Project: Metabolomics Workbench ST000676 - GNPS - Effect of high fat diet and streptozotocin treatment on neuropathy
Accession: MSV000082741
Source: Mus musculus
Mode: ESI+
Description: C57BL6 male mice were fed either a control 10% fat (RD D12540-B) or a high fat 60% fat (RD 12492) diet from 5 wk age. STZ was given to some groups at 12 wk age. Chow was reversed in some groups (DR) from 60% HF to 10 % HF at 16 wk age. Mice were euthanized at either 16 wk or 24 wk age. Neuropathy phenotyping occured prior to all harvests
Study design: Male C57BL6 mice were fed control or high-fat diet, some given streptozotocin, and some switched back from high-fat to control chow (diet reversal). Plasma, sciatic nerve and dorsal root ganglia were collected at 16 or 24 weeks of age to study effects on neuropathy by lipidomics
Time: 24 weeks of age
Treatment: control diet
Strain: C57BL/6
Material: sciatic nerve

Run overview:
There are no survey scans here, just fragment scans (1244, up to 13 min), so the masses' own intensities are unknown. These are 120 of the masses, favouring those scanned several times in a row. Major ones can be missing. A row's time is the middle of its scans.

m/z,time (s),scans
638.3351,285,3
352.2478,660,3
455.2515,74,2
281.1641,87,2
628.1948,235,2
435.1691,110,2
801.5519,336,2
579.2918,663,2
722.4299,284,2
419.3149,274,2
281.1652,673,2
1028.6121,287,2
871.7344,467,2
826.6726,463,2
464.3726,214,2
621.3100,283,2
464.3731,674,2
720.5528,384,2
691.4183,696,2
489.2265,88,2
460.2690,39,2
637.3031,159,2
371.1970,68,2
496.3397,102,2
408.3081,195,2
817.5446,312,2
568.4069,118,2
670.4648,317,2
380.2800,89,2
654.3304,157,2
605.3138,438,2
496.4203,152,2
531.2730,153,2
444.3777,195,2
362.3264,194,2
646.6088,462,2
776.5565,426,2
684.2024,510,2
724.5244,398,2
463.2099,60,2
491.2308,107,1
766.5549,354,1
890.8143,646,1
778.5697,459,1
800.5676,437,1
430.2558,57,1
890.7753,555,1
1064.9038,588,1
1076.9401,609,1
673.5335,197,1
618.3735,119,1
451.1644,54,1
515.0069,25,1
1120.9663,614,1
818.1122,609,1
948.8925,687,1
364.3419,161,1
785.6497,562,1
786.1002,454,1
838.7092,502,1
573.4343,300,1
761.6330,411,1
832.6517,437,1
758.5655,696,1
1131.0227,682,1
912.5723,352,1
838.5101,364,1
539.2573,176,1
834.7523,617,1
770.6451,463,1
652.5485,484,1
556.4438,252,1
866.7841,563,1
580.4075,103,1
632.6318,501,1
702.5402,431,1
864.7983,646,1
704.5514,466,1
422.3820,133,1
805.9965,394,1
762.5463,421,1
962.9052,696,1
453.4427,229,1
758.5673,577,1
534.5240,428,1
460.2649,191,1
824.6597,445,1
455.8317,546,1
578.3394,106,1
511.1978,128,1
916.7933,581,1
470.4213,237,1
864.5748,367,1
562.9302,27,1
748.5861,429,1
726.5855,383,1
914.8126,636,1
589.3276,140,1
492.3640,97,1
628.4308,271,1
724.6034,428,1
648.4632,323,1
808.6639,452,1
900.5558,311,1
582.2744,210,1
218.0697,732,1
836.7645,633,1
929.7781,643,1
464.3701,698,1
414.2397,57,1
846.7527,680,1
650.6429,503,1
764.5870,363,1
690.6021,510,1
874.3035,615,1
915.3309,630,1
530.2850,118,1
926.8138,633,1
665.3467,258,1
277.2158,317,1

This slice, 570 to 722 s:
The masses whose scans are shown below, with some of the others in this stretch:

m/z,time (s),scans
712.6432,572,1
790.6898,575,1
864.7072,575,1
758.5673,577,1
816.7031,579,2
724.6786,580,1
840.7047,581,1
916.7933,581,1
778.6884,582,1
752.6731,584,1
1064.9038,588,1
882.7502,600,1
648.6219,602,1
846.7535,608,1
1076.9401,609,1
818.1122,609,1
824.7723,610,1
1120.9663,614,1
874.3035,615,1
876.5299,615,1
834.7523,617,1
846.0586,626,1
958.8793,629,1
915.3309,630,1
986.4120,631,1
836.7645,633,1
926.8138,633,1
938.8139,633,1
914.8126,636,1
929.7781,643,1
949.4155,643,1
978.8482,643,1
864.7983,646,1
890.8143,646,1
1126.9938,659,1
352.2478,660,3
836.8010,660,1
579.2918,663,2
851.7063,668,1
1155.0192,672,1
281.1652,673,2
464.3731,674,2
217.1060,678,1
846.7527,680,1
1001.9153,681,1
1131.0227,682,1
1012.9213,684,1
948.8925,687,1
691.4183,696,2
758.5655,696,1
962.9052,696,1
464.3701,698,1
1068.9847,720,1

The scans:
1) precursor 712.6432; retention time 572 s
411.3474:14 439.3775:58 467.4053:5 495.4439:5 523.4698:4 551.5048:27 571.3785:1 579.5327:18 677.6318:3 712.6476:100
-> triacylglycerol; TG 40:0; C43H82O6; [M+NH4]+.
Peak formulas, by exact mass: 712.6476 precursor; 579.5327 C37H71O4+; 551.5048 C35H67O4+; 523.4698 C33H63O4+; 439.3775 C27H51O4+; 411.3474 C25H47O4+

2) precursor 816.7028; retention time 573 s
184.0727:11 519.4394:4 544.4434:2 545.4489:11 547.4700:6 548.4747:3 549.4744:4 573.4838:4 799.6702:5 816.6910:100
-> Formula only (level 4): ion C51H94NO6+; adduct uncertain.
Peak formulas, by exact mass: 573.4838 C37H65O4+; 549.4744 C34H63NO4+•; 547.4700 C35H63O4+; 519.4394 C33H59O4+

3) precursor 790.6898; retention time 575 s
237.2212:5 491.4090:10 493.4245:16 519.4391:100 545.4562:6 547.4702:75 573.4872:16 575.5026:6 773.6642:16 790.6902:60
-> Level 3: TG 46:3 | C49H88O6 | [M+NH4]+.
Peak formulas, by exact mass: 790.6902 precursor; 773.6642 C49H89O6+ (loss of NH3); 575.5026 C37H67O4+; 573.4872 C37H65O4+; 547.4702 C35H63O4+; 545.4562 C35H61O4+; 519.4391 C33H59O4+; 493.4245 C31H57O4+; 491.4090 C31H55O4+; 237.2212 C16H29O+

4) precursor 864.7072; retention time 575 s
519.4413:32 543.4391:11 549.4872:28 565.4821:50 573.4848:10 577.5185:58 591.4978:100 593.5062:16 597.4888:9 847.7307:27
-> Best ion formula, uncertain: C55H94NO6+.
Peak formulas, by exact mass: 597.4888 C39H65O4+; 591.4978 C37H67O5+; 577.5185 C37H69O4+; 573.4848 C37H65O4+; 565.4821 C35H65O5+; 549.4872 C35H65O4+; 543.4391 C35H59O4+; 519.4413 C33H59O4+

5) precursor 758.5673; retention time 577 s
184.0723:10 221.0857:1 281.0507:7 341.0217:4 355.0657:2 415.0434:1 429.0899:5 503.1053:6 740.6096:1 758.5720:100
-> [M+H]+ of PC 34:2, C42H80NO8P (rule-based lipid annotation).
Peak formulas, by exact mass: 758.5720 precursor; 184.0723 C5H15NO4P+

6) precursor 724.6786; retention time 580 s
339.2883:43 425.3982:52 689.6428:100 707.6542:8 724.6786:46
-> C45H90NO5+; most likely C45H86O5 as [M+NH4]+. No structure assigned. Confidence 1.00. Class: Glycerolipids.
Peak formulas, by exact mass: 724.6786 precursor; 707.6542 C45H87O5+ (loss of NH3); 689.6428 C45H85O4+ (loss of H2O + NH3); 425.3982 C27H53O3+; 339.2883 C21H39O3+

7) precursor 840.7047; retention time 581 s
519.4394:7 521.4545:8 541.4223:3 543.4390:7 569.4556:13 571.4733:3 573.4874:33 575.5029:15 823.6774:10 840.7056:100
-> Lipid: TG 50:6 (C53H90O6, [M+NH4]+).
Peak formulas, by exact mass: 840.7056 precursor; 823.6774 C53H91O6+ (loss of NH3); 575.5029 C37H67O4+; 573.4874 C37H65O4+; 571.4733 C37H63O4+; 569.4556 C37H61O4+; 543.4390 C35H59O4+; 541.4223 C35H57O4+; 521.4545 C33H61O4+; 519.4394 C33H59O4+

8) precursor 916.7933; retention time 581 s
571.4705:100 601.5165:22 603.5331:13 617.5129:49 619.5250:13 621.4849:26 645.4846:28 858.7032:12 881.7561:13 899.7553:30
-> C57H106NO7+; most likely C57H102O7 as [M+NH4]+. No structure assigned. Confidence 0.92. Class: Glycerolipids.
Peak formulas, by exact mass: 881.7561 C57H101O6+ (loss of H2O + NH3); 619.5250 C39H71O5+; 617.5129 C39H69O5+; 603.5331 C39H71O4+; 601.5165 C39H69O4+; 571.4705 C37H63O4+

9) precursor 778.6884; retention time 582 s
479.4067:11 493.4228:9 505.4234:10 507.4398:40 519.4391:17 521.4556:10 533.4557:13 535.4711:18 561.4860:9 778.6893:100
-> Lipid: TG 45:2 (C48H88O6, [M+NH4]+).
Peak formulas, by exact mass: 778.6893 precursor; 561.4860 C36H65O4+; 535.4711 C34H63O4+; 533.4557 C34H61O4+; 521.4556 C33H61O4+; 519.4391 C33H59O4+; 507.4398 C32H59O4+; 505.4234 C32H57O4+; 493.4228 C31H57O4+; 479.4067 C30H55O4+

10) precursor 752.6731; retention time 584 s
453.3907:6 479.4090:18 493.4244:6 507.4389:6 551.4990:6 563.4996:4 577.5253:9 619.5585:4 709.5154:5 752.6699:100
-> triacylglycerol; TG 43:1; C46H86O6; [M+NH4]+. Only the total of carbons and double bonds is known.
Peak formulas, by exact mass: 752.6699 precursor; 563.4996 C36H67O4+; 551.4990 C35H67O4+; 507.4389 C32H59O4+; 493.4244 C31H57O4+; 479.4090 C30H55O4+; 453.3907 C28H53O4+

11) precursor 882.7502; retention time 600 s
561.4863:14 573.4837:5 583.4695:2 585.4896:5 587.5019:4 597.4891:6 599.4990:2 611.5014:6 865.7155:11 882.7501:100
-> Ion formula C56H100NO6+; adduct and structure open. Confidence 0.99. Class: Glycerolipids.
Peak formulas, by exact mass: 882.7501 precursor; 611.5014 C40H67O4+; 599.4990 C39H67O4+; 597.4891 C39H65O4+; 587.5019 C38H67O4+; 585.4896 C38H65O4+; 583.4695 C38H63O4+; 573.4837 C37H65O4+; 561.4863 C36H65O4+

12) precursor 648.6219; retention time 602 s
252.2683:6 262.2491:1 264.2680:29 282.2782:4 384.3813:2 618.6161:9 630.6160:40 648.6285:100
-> C42H82NO3+; most likely C42H81NO3 as [M+H]+. No structure assigned. Confidence 0.98. Class: Sphingolipids.
Peak formulas, by exact mass: 648.6285 precursor; 630.6160 C42H80NO2+ (loss of H2O); 618.6161 C41H80NO2+ (loss of CH2O); 384.3813 C24H50NO2+; 282.2782 C18H36NO+; 264.2680 C18H34N+; 252.2683 C17H34N+

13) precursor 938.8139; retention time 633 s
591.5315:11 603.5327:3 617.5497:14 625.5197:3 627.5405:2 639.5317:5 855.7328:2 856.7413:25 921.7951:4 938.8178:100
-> Ion formula C60H108NO6+; adduct and structure open. Confidence 0.99. Class: Glycerolipids.
Peak formulas, by exact mass: 938.8178 precursor; 921.7951 C60H105O6+ (loss of NH3); 856.7413 C54H98NO6+ (loss of C6H10); 639.5317 C42H71O4+; 625.5197 C41H69O4+; 617.5497 C40H73O4+; 603.5327 C39H71O4+; 591.5315 C38H71O4+

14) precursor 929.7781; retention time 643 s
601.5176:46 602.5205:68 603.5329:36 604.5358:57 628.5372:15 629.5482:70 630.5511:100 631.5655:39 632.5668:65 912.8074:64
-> Best ion formula, uncertain: C56H106NaO8+. Another ion of the same compound would help confirm this. Confidence 0.81.

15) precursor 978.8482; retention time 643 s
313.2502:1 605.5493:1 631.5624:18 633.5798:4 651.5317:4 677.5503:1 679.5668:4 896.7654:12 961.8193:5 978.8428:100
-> Ion formula C63H112NO6+; adduct and structure open. Confidence 0.96. Class: Glycerolipids.
Peak formulas, by exact mass: 978.8428 precursor; 961.8193 C63H109O6+ (loss of NH3); 896.7654 C57H102NO6+ (loss of C6H10); 679.5668 C45H75O4+; 677.5503 C45H73O4+; 651.5317 C43H71O4+; 633.5798 C41H77O4+; 631.5624 C41H75O4+; 605.5493 C39H73O4+; 313.2502 C22H33O+

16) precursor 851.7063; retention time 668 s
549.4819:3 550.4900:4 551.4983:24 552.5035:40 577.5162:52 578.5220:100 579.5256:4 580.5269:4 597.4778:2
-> Best ion formula, uncertain: C53H96NaO6+.
Peak formulas, by exact mass: 551.4983 C33H68NaO4+

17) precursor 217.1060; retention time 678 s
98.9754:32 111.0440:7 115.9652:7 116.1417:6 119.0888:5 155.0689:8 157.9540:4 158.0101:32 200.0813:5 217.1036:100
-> Unassigned.

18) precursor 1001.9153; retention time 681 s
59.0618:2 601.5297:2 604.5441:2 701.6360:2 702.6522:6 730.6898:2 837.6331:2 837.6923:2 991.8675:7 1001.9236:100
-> Best ion formula, uncertain: C63H121N2O6+. Another ion of the same compound would help confirm this.

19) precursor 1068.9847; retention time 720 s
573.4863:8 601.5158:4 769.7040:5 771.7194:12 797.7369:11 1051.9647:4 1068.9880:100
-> C69H130NO6+; most likely C69H126O6 as [M+NH4]+. No structure assigned. Confidence 0.97. Class: Glycerolipids.
Peak formulas, by exact mass: 1068.9880 precursor; 1051.9647 C69H127O6+ (loss of NH3); 797.7369 C53H97O4+; 771.7194 C51H95O4+; 769.7040 C51H93O4+; 601.5158 C39H69O4+

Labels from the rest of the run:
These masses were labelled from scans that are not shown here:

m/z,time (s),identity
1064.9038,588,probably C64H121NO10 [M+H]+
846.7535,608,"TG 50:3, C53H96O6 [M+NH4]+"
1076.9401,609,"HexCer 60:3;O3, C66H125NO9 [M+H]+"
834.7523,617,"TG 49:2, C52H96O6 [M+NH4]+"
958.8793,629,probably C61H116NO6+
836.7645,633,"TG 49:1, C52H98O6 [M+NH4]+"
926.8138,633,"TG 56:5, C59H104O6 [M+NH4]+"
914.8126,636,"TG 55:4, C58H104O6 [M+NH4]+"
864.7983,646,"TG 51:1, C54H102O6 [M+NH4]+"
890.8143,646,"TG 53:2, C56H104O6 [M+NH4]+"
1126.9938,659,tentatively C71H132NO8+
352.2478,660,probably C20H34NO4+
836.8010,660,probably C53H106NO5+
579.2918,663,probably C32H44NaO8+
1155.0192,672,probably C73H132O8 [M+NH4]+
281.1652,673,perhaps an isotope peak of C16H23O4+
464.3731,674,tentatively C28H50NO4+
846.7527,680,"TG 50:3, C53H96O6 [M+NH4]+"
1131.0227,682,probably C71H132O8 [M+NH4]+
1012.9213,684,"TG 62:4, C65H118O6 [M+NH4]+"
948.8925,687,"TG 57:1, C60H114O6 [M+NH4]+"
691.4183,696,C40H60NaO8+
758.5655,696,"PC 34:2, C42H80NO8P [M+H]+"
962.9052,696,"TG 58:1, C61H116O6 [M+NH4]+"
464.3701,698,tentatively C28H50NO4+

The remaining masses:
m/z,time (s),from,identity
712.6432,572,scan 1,"TG 40:0, C43H82O6 [M+NH4]+"
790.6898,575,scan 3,"TG 46:3, C49H88O6 [M+NH4]+"
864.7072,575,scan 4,tentatively C55H94NO6+
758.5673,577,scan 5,"PC 34:2, C42H80NO8P [M+H]+"
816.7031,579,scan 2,C51H94NO6+
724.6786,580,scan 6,probably C45H86O5 [M+NH4]+
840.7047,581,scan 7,"TG 50:6, C53H90O6 [M+NH4]+"
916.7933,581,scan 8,probably C57H102O7 [M+NH4]+
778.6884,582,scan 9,"TG 45:2, C48H88O6 [M+NH4]+"
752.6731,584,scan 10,"TG 43:1, C46H86O6 [M+NH4]+"
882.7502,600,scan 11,C56H100NO6+
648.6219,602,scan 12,probably C42H81NO3 [M+H]+
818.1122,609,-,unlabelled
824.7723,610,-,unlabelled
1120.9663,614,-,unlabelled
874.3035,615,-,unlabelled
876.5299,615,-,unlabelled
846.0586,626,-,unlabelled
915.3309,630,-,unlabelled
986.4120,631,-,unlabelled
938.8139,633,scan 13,C60H108NO6+
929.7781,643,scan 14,tentatively C56H106NaO8+
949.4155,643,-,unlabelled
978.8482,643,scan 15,C63H112NO6+
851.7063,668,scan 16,tentatively C53H96NaO6+
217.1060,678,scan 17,unlabelled
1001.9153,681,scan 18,tentatively C63H121N2O6+
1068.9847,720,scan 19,probably C69H126O6 [M+NH4]+